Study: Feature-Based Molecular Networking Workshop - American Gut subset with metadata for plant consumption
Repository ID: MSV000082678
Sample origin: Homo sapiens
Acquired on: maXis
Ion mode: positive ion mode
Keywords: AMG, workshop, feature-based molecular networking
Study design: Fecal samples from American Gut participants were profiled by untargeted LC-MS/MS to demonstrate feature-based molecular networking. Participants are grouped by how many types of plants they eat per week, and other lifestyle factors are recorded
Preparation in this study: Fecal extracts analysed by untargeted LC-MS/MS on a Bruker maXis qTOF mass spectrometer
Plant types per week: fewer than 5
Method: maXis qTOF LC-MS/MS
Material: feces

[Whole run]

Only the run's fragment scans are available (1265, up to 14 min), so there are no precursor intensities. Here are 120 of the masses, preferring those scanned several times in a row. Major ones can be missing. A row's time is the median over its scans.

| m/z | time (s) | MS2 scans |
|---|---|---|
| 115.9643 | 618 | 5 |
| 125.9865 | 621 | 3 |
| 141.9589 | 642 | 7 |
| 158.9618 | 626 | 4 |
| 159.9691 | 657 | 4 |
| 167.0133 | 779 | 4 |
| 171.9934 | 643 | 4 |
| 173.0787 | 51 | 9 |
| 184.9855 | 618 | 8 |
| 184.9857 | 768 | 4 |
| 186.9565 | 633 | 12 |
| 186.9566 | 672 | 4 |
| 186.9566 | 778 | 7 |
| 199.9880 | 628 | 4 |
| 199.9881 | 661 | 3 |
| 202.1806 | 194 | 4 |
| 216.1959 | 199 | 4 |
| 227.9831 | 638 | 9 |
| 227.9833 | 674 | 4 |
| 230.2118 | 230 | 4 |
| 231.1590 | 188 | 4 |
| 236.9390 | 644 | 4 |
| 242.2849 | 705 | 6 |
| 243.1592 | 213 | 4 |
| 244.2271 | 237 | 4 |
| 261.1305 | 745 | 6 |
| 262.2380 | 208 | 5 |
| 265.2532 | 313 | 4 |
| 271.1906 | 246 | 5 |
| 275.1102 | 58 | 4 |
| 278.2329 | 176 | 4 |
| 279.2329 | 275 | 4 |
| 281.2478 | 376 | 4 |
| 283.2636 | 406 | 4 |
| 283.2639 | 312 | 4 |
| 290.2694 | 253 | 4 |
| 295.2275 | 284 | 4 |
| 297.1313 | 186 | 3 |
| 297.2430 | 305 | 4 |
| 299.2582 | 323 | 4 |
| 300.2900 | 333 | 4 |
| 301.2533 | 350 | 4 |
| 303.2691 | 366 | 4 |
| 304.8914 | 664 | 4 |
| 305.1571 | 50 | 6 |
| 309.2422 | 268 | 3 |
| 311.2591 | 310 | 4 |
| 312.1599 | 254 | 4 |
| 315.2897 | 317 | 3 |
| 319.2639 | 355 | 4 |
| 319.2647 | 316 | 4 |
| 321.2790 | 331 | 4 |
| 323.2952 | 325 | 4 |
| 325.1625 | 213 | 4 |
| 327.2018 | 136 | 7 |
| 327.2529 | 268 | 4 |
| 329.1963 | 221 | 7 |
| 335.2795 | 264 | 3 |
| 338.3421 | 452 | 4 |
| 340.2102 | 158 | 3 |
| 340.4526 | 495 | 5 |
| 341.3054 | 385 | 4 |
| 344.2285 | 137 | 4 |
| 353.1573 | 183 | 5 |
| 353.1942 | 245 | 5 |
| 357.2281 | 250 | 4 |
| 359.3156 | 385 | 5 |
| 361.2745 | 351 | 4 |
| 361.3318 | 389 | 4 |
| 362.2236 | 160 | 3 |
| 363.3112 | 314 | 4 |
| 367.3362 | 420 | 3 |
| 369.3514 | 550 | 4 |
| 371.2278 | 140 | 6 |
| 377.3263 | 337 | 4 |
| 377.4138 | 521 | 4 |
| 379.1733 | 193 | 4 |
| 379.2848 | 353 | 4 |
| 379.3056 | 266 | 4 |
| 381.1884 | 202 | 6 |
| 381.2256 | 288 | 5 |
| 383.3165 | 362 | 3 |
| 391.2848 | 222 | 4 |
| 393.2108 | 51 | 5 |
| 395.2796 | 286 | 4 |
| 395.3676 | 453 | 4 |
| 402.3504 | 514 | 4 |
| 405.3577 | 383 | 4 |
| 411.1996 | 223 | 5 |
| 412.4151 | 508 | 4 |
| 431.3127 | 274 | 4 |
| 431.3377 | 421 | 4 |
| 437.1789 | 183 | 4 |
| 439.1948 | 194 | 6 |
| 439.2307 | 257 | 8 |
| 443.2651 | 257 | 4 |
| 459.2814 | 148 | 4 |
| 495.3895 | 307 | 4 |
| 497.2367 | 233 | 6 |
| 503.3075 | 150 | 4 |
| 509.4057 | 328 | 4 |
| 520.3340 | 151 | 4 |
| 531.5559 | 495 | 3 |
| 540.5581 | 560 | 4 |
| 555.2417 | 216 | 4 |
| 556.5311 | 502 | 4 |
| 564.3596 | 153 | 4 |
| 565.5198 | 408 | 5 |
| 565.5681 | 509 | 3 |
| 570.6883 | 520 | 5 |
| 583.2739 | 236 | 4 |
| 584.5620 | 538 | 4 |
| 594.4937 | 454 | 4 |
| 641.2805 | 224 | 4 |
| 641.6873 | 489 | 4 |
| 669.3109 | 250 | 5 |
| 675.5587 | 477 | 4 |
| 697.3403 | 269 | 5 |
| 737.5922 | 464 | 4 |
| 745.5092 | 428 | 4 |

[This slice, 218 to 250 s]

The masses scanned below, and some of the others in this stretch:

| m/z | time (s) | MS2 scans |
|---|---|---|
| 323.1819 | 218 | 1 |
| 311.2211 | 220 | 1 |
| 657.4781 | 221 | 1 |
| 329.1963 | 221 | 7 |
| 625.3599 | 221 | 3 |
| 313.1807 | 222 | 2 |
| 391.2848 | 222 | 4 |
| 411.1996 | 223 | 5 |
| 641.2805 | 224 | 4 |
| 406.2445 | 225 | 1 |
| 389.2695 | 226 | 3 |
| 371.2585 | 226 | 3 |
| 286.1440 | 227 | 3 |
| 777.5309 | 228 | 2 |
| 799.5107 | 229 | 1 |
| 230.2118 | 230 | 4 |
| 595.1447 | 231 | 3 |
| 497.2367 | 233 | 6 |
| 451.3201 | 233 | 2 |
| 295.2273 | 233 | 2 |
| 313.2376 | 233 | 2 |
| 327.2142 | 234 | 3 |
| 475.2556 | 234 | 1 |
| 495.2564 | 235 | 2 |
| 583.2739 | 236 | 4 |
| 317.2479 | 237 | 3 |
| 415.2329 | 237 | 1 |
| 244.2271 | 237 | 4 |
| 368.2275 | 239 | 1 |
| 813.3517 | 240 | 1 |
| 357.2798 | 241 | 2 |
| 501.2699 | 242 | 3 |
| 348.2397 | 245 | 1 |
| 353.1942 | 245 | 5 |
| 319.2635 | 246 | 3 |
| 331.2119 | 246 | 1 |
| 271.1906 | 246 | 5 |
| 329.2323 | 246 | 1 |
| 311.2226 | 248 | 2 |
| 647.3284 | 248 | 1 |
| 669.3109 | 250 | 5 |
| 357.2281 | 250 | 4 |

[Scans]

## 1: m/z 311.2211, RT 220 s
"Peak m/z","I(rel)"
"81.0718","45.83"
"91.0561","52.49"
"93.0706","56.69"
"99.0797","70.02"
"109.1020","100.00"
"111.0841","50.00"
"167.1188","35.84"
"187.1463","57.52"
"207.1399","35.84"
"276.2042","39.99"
Ion formula probably C18H31O4+. Some main peaks are unassigned, so the spectrum may be mixed.

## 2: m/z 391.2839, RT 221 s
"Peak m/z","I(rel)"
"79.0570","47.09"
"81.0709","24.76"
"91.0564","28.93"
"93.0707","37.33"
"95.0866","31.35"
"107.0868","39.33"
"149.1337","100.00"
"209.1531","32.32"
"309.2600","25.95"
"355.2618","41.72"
Ion formula C24H39O4+; adduct and structure open. Confidence 0.99.
Peak formulas, by exact mass: 81.0709: C6H9+; 93.0707: C7H9+; 95.0866: C7H11+; 107.0868: C8H11+; 149.1337: C11H17+; 209.1531: C13H21O2+ (loss of C11H18O2); 309.2600: C23H33+; 355.2618: C24H35O2+ (loss of 2 H2O)

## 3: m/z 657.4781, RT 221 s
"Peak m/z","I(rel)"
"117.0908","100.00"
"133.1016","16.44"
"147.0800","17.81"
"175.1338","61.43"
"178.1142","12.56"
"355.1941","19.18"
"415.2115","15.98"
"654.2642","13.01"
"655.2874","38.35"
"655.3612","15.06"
Ion formula probably C33H69O12+. The call may need more than this one scan. Confidence 0.72.
Peak formulas, by exact mass: 117.0908: C6H13O2+; 133.1016: C10H13+; 147.0800: C10H11O+; 175.1338: C9H19O3+
Possible structures for C33H68O12 [M+H]+ (probability): PPG (11), CC(O)COC(C)COC(C)COC(C)COC(C)COC(C)COC(C)COC(C)COC(C)COC(C)COC(C)CO (52%); something else (48%)

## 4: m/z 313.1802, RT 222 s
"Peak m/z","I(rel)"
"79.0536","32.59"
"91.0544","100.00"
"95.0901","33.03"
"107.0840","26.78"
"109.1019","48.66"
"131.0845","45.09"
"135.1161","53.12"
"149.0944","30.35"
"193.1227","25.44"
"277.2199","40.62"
Ion formula C20H25O3+; adduct and structure open. Some main peaks are unassigned, so the spectrum may be mixed.

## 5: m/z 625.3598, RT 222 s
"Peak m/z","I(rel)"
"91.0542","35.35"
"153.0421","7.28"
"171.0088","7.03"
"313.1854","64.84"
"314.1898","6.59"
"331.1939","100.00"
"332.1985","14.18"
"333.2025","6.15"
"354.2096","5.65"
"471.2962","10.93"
Ion formula probably C34H57O6S2+. Confidence 0.89. Class: Benzene and substituted derivatives.
Peak formulas, by exact mass: 91.0542: C7H7+; 313.1854: C17H29O3S+; 331.1939: C17H31O4S+

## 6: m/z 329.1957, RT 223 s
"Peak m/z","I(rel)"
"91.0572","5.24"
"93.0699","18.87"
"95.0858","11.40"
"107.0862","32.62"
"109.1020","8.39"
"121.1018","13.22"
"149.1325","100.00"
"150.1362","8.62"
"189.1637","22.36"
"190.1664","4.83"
C17H29O6+; most likely C17H28O6 as [M+H]+. No structure assigned. Confidence 0.86. Class: Carboxylic acids and derivatives.
Peak formulas, by exact mass: 93.0699: C7H9+; 95.0858: C7H11+; 107.0862: C8H11+; 109.1020: C8H13+; 121.1018: C9H13+; 149.1325: C11H17+ (loss of C6H12O6); 189.1637: C14H21+ (loss of C3H8O6)

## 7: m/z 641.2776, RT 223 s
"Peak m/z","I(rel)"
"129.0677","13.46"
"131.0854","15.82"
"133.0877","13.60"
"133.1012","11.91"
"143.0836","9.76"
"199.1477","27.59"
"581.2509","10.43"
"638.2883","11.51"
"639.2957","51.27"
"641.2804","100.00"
By mass alone: 133.1012 C10H13+, 131.0854 C10H11+. No formula scored well. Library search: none.

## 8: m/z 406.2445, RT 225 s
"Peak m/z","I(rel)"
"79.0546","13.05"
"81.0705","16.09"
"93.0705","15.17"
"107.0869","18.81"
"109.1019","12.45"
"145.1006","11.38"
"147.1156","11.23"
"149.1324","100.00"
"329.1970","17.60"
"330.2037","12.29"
Ion formula probably C19H36NO8+. Confidence 0.59.
Peak formulas, by exact mass: 79.0546: C6H7+; 81.0705: C6H9+; 93.0705: C7H9+; 107.0869: C8H11+; 109.1019: C8H13+; 145.1006: C11H13+; 149.1324: C11H17+; 329.1970: C17H29O6+ (loss of C2H7NO2)

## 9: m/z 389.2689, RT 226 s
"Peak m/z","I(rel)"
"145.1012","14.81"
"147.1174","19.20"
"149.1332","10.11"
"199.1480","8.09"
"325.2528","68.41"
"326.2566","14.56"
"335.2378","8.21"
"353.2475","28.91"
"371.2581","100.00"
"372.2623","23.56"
Ion formula C24H37O4+; adduct and structure open. Confidence 1.00. Class: Steroids and steroid derivatives.
Peak formulas, by exact mass: 145.1012: C11H13+; 147.1174: C11H15+; 149.1332: C11H17+; 199.1480: C15H19+ (loss of C9H18O4); 325.2528: C23H33O+ (loss of CH2O2 + H2O); 335.2378: C24H31O+ (loss of 3 H2O); 353.2475: C24H33O2+ (loss of 2 H2O); 371.2581: C24H35O3+ (loss of H2O)

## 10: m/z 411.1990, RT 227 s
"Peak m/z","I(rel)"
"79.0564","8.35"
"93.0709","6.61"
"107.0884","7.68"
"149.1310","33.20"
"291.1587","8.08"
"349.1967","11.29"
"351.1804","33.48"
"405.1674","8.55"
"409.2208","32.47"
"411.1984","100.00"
C19H32NaO8+; most likely C19H32O8 as [M+Na]+. No structure assigned. Confidence 0.91. Class: Carboxylic acids and derivatives.
Peak formulas, by exact mass: 93.0709: C7H9+; 411.1984: C19H32NaO8+ (precursor)

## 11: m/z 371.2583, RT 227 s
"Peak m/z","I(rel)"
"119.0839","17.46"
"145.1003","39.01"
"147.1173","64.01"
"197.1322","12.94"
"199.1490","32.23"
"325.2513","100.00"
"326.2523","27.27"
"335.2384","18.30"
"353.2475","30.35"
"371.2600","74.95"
Ion formula C24H35O3+; adduct and structure open. Confidence 1.00. Class: Steroids and steroid derivatives.
Peak formulas, by exact mass: 147.1173: C11H15+; 197.1322: C15H17+ (loss of C9H18O3); 199.1490: C15H19+ (loss of C9H16O3); 325.2513: C23H33O+ (loss of CH2O2); 335.2384: C24H31O+ (loss of 2 H2O); 353.2475: C24H33O2+ (loss of H2O); 371.2600: C24H35O3+ (precursor)

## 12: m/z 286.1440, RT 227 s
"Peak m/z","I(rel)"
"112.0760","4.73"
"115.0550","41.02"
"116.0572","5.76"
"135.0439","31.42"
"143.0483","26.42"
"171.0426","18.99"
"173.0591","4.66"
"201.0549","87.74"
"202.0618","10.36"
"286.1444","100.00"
Ion formula C17H20NO3+; adduct and structure open. Confidence 1.00. Class: Benzodioxoles.
Peak formulas, by exact mass: 112.0760: C6H10NO+ (loss of C11H10O2); 115.0550: C9H7+ (loss of C8H13NO3); 135.0439: C8H7O2+ (loss of C9H13NO); 173.0591: C11H9O2+ (loss of C6H11NO); 201.0549: C12H9O3+ (loss of C5H11N); 202.0618: C12H10O3+•; 286.1444: C17H20NO3+ (precursor)

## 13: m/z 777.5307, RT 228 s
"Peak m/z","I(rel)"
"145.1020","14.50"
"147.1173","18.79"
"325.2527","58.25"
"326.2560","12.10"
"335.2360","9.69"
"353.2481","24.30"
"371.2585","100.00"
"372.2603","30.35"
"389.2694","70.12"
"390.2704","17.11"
Ion formula C48H73O8+; adduct and structure open. Confidence 1.00. Class: Steroids and steroid derivatives.
Peak formulas, by exact mass: 145.1020: C11H13+; 147.1173: C11H15+; 325.2527: C23H33O+; 335.2360: C24H31O+; 353.2481: C24H33O2+; 371.2585: C24H35O3+; 389.2694: C24H37O4+

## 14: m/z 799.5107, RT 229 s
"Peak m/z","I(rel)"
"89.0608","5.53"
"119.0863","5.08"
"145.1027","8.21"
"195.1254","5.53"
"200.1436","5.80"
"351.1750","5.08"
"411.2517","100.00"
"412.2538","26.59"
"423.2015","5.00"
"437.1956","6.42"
C48H72NaO8+; most likely C24H36O4 as [2M+Na]+. No structure assigned. Confidence 0.78. Class: Steroids and steroid derivatives. Another ion of the same compound would help confirm this.
Peak formulas, by exact mass: 119.0863: C9H11+; 145.1027: C11H13+

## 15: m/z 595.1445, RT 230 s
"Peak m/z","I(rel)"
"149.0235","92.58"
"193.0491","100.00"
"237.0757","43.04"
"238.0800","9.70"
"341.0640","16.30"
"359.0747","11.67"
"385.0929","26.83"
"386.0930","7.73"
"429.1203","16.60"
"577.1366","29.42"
Tentatively O=C(O)c1ccc(C(=O)OCCOC(=O)c2ccc(C(=O)OCCOC(=O)c3ccc(C(=O)OCCO)cc3)cc2)cc1 (C30H26O13, [M+H]+). Confidence 0.60.
Peak formulas, by exact mass: 149.0235: C8H5O3+; 193.0491: C10H9O4+; 237.0757: C12H13O5+; 341.0640: C18H13O7+; 359.0747: C18H15O8+; 385.0929: C20H17O8+; 429.1203: C22H21O9+ (loss of C8H6O4); 577.1366: C30H25O12+ (loss of H2O)
Possible structures for C30H26O13 [M+H]+ (probability): O=C(O)c1ccc(C(=O)OCCOC(=O)c2ccc(C(=O)OCCOC(=O)c3ccc(C(=O)OCCO)cc3)cc2)cc1 (60%); something else (40%)

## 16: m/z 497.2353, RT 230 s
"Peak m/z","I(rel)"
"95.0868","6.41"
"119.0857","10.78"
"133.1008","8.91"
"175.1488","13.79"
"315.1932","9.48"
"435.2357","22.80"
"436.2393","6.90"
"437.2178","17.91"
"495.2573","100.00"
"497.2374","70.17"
Ion formula probably C23H38NaO10+.

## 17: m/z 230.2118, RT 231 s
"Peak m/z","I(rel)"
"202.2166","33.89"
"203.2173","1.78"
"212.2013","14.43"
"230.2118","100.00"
C13H28NO2+; most likely C13H27NO2 as [M+H]+. No structure assigned. A better scan would help confirm this. Confidence 0.78.
Peak formulas, by exact mass: 202.2166: C12H28NO+ (loss of CO); 212.2013: C13H26NO+ (loss of H2O); 230.2118: C13H28NO2+ (precursor)
Possible structures for C13H27NO2 [M+H]+ (probability): CCCCCCCNCCCCCC(=O)O (13%); something else (87%)

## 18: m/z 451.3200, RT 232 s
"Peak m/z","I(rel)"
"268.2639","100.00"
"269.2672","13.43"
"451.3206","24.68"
C22H47N2O5S+; most likely C22H46N2O5S as [M+H]+. No structure assigned. Confidence 0.79.
Peak formulas, by exact mass: 268.2639: C17H34NO+ (loss of C5H13NO4S); 451.3206: C22H47N2O5S+ (precursor)
Possible structures for C22H46N2O5S [M+H]+ (probability): CCCCCCCCCCCCCC(=O)NCCC[N+](C)(C)CC(O)CS(=O)(=O)[O-] (49%); something else (51%)

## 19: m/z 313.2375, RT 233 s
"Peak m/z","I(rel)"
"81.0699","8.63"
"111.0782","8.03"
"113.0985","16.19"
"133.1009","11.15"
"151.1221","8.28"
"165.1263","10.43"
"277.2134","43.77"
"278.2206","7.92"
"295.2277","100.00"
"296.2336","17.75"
C18H33O4+; most likely C18H32O4 as [M+H]+. No structure assigned. Confidence 0.80.
Peak formulas, by exact mass: 81.0699: C6H9+; 133.1009: C10H13+; 295.2277: C18H31O3+ (loss of H2O)

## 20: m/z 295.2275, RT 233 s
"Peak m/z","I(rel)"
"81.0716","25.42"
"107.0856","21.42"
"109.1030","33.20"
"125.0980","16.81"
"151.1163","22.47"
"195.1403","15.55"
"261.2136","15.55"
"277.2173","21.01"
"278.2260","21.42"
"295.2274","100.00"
Ion formula C18H31O3+; adduct and structure open. A better scan would help confirm this.

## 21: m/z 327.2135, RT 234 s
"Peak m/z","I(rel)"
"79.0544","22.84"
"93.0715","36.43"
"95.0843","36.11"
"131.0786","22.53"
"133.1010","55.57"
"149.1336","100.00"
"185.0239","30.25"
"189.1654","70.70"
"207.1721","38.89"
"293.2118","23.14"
By mass alone: 149.1336 C11H17+, 133.1010 C10H13+, 79.0544 C6H7+. No formula scored well. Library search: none.

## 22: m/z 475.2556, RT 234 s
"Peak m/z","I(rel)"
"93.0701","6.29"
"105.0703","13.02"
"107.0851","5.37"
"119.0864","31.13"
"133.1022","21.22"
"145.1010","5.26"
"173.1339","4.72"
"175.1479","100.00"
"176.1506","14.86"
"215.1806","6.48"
C23H39O10+ fits the precursor's mass; [M+H]+ of C23H38O10. Structure not assigned.
Peak formulas, by exact mass: 93.0701: C7H9+; 105.0703: C8H9+; 107.0851: C8H11+; 119.0864: C9H11+; 133.1022: C10H13+; 145.1010: C11H13+; 173.1339: C13H17+; 175.1479: C13H19+; 215.1806: C16H23+

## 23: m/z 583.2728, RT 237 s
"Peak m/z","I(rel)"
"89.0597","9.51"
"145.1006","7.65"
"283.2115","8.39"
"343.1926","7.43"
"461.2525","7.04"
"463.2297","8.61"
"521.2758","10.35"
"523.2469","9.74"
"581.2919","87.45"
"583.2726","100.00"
By mass alone: 89.0597 C4H9O2+. No formula scored well. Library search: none.

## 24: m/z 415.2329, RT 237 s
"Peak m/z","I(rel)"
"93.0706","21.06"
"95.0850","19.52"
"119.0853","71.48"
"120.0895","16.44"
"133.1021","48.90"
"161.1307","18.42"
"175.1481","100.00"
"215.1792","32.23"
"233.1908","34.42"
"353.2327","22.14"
Ion formula probably C21H35O8+. Confidence 0.77.
Peak formulas, by exact mass: 93.0706: C7H9+; 95.0850: C7H11+; 119.0853: C9H11+; 133.1021: C10H13+; 175.1481: C13H19+; 215.1792: C16H23+; 233.1908: C16H25O+ (loss of C5H10O7); 353.2327: C20H33O5+ (loss of CH2O3)

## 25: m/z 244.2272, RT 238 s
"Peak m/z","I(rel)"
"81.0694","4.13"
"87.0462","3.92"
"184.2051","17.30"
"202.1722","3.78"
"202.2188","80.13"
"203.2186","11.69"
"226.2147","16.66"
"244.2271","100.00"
Ion formula probably C14H30NO2+. The call may need more than this one scan.

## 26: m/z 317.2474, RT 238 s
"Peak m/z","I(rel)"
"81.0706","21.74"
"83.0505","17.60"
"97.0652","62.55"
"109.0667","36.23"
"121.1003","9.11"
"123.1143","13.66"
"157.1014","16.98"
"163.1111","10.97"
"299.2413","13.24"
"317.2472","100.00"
Ion formula C21H33O2+; adduct and structure open.

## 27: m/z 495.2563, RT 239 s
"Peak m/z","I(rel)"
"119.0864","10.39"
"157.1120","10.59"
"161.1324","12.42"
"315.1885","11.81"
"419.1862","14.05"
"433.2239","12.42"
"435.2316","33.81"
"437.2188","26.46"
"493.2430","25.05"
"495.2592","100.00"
By mass alone: 161.1324 C12H17+, 119.0864 C9H11+. No formula scored well. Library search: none.

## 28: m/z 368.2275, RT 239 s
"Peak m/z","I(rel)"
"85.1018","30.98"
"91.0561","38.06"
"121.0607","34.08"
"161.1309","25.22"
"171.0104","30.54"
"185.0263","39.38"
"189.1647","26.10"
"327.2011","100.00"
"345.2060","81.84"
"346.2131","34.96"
By mass alone: 85.1018 C6H13+. No formula scored well. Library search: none.

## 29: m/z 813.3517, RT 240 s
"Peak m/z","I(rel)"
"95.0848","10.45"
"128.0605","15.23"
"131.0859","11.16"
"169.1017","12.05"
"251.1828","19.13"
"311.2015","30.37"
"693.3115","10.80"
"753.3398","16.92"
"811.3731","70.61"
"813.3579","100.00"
By mass alone: 169.1017 C13H13+, 131.0859 C10H11+. No formula scored well. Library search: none.

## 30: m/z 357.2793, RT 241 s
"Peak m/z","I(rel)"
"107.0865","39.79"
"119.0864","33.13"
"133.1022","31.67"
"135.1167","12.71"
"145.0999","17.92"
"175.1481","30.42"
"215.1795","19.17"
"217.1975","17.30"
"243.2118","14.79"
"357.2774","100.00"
Ion formula C24H37O2+; adduct and structure open. Confidence 0.95.
Peak formulas, by exact mass: 107.0865: C8H11+; 119.0864: C9H11+; 133.1022: C10H13+; 135.1167: C10H15+; 175.1481: C13H19+ (loss of C11H18O2); 215.1795: C16H23+ (loss of C8H14O2); 243.2118: C18H27+ (loss of C6H10O2)

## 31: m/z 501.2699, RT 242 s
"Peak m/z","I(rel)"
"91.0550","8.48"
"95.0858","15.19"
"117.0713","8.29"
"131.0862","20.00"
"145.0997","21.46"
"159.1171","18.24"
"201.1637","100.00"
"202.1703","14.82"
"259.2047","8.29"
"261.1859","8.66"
C25H41O10+; most likely C25H40O10 as [M+H]+. No structure assigned. Confidence 0.79.
Peak formulas, by exact mass: 91.0550: C7H7+; 95.0858: C7H11+; 117.0713: C9H9+; 131.0862: C10H11+; 159.1171: C12H15+; 201.1637: C15H21+; 259.2047: C18H27O+; 261.1859: C17H25O2+

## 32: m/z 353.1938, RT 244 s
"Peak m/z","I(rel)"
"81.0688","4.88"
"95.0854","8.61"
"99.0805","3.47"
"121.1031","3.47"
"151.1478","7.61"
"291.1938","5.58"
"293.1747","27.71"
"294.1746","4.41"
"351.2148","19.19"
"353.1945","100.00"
C17H30NaO6+; most likely C17H30O6 as [M+Na]+. No structure assigned. Confidence 0.94.
Peak formulas, by exact mass: 95.0854: C7H11+; 99.0805: C6H11O+; 151.1478: C11H19+; 291.1938: C16H28NaO3+ (loss of CH2O3); 353.1945: C17H30NaO6+ (precursor)
Possible structures for C17H30O6 [M+Na]+ (probability): (3,7-diacetyloxy-2,8-dimethylnonan-5-yl) acetate, CC(=O)OC(CC(OC(C)=O)C(C)C)CC(OC(C)=O)C(C)C (11%); 2,2-bis(acetyloxymethyl)nonyl acetate, CCCCCCCC(COC(C)=O)(COC(C)=O)COC(C)=O (11%); something else (78%)

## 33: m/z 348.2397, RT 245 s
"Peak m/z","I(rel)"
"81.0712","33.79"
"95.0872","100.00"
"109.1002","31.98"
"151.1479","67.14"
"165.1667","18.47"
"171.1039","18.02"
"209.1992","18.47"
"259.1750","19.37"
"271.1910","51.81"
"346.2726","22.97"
Elutes with scan 32, and the two masses fit one molecule, C17H30O6, as [M+Na]+ there and [M+NH4]+ here. So this ion is probably C17H34NO6+.

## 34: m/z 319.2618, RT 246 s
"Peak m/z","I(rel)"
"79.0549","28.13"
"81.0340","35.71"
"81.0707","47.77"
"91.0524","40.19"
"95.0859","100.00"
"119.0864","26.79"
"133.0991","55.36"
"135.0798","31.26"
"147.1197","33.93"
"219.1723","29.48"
Ion formula probably C21H35O2+.

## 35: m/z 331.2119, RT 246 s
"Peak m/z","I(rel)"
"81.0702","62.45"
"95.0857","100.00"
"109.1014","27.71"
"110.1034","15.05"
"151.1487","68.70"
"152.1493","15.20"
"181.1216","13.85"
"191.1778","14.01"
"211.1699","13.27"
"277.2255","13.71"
Elutes with scan 32, and the two masses fit one molecule, C17H30O6, as [M+Na]+ there and [M+H]+ here. That would make the ion C17H31O6+.
Peak formulas, by exact mass: 81.0702: C6H9+; 95.0857: C7H11+; 109.1014: C8H13+; 151.1487: C11H19+ (loss of C6H12O6); 181.1216: C11H17O2+ (loss of C6H14O4); 211.1699: C13H23O2+ (loss of C4H8O4)

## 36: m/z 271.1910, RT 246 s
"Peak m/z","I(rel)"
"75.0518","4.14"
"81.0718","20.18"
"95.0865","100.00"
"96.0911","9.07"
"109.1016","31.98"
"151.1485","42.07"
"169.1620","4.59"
C15H27O4+; most likely C15H26O4 as [M+H]+. No structure assigned. Confidence 0.86.
Peak formulas, by exact mass: 95.0865: C7H11+ (loss of C8H16O4); 109.1016: C8H13+ (loss of C7H14O4); 151.1485: C11H19+ (loss of C4H8O4)

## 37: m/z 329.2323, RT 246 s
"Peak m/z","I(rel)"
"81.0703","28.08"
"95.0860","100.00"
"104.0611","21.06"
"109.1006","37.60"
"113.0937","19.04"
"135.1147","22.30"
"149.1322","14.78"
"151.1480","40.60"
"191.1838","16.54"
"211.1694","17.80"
Ion formula probably C18H33O5+. Confidence 0.55.
Peak formulas, by exact mass: 81.0703: C6H9+; 95.0860: C7H11+; 109.1006: C8H13+; 149.1322: C11H17+ (loss of C7H16O5); 151.1480: C11H19+ (loss of C7H14O5); 211.1694: C13H23O2+ (loss of C5H10O3)
Possible structures for C18H32O5 [M+H]+ (probability): CCC1CC(C)(CC(CC)C2OC2CC)OOC1CC(=O)OC (14%); something else (86%)

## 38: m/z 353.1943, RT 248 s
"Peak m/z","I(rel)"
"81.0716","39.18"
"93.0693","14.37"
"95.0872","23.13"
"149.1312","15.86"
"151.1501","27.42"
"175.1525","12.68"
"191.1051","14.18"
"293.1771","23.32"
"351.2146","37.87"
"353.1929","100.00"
Ion formula C17H30NaO6+; adduct and structure open. A better scan would help confirm this.

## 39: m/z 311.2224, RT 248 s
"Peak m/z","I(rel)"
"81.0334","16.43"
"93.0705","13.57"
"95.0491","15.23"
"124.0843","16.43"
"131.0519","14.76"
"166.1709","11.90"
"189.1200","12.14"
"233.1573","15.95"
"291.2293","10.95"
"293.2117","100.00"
C18H31O4+; most likely C18H30O4 as [M+H]+. No structure assigned. Confidence 0.78.
Peak formulas, by exact mass: 81.0334: C5H5O+; 93.0705: C7H9+; 95.0491: C6H7O+; 293.2117: C18H29O3+ (loss of H2O)

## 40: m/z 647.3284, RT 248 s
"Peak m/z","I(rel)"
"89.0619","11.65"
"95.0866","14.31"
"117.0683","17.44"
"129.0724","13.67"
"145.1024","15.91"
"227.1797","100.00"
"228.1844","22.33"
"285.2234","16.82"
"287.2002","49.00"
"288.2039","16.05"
Ion formula probably C31H51O14+. Another ion of the same compound would help confirm this. Confidence 0.70.
Peak formulas, by exact mass: 95.0866: C7H11+; 145.1024: C11H13+; 227.1797: C17H23+; 285.2234: C20H29O+; 287.2002: C19H27O2+

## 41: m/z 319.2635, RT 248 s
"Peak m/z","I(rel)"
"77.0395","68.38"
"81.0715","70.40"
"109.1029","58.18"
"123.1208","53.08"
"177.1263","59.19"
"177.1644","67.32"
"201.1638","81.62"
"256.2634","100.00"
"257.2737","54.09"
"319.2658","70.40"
Ion formula C21H35O2+; adduct and structure open. A better scan would help confirm this.

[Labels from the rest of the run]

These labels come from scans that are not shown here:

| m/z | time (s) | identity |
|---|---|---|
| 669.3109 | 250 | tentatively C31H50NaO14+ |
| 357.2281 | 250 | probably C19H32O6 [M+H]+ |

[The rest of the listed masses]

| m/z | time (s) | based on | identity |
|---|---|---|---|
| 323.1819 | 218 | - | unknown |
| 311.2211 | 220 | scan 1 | tentatively C18H31O4+ (the spectrum may be mixed) |
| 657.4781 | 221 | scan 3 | tentatively C33H69O12+ |
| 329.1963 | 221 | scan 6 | probably C17H28O6 [M+H]+ |
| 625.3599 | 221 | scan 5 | tentatively C34H57O6S2+ |
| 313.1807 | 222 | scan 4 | probably C20H25O3+ (the spectrum may be mixed) |
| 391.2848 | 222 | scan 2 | C24H39O4+ |
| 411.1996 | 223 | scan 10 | probably C19H32O8 [M+Na]+ |
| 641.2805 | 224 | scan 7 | unknown |
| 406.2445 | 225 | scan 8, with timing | probably [M+NH4]+ of the molecule that gives 411.1996 (C19H32O8) |
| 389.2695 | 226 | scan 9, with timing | probably [M+H]+ of the molecule that gives 799.5107 (C24H36O4) |
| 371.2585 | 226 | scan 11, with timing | probably [M+H-H2O]+ of the molecule that gives 799.5107 (C24H36O4) |
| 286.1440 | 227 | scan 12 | C17H20NO3+ |
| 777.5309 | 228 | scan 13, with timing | probably [2M+H]+ of the molecule that gives 799.5107 (C24H36O4) |
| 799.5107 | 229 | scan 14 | probably C24H36O4 [2M+Na]+ |
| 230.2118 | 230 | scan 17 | probably C13H27NO2 [M+H]+ |
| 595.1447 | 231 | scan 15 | tentatively O=C(O)c1ccc(C(=O)OCCOC(=O)c2ccc(C(=O)OCCOC(=O)c3ccc(C(=O)OCCO)cc3)cc2)cc1, C30H26O13 [M+H]+, usually a lab contaminant |
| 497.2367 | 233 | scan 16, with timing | probably [M+Na]+ of the molecule that gives 475.2556 (C23H38O10) |
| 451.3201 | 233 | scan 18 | probably C22H46N2O5S [M+H]+ |
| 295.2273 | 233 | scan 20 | probably C18H31O3+ |
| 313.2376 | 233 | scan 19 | probably C18H32O4 [M+H]+ |
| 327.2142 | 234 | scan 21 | unknown |
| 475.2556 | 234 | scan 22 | probably C23H38O10 [M+H]+ |
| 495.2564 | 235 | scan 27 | unknown |
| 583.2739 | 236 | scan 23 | unknown |
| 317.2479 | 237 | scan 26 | probably C21H33O2+ |
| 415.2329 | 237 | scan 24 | tentatively C21H35O8+ |
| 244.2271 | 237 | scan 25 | tentatively C14H30NO2+ |
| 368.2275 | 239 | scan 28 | unknown |
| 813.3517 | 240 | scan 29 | unknown |
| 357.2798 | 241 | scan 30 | C24H37O2+ |
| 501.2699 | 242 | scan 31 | probably C25H40O10 [M+H]+ |
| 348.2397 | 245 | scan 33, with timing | probably [M+NH4]+ of the molecule that gives 353.1942 (C17H30O6) |
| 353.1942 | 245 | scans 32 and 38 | probably C17H30O6 [M+Na]+ |
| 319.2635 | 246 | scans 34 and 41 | tentatively C21H35O2+ |
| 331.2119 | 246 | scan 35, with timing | probably [M+H]+ of the molecule that gives 353.1942 (C17H30O6) |
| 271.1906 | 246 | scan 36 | probably C15H26O4 [M+H]+ |
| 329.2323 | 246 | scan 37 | tentatively C18H33O5+ |
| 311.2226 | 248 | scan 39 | probably C18H30O4 [M+H]+ |
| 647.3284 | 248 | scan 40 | tentatively C31H51O14+ |

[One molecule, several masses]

- At 223 s, 2 masses probably come from one molecule, C19H32O8: 411.1996 [M+Na]+ and 406.2445 [M+NH4]+.
- At 229 s, 4 masses probably come from one molecule, C24H36O4: 799.5107 [2M+Na]+, 389.2695 [M+H]+, 371.2585 [M+H-H2O]+ and 777.5309 [2M+H]+.
- At 234 s, 2 masses probably come from one molecule, C23H38O10: 475.2556 [M+H]+ and 497.2367 [M+Na]+.
- At 245 s, 3 masses probably come from one molecule, C17H30O6: 353.1942 [M+Na]+, 331.2119 [M+H]+ and 348.2397 [M+NH4]+.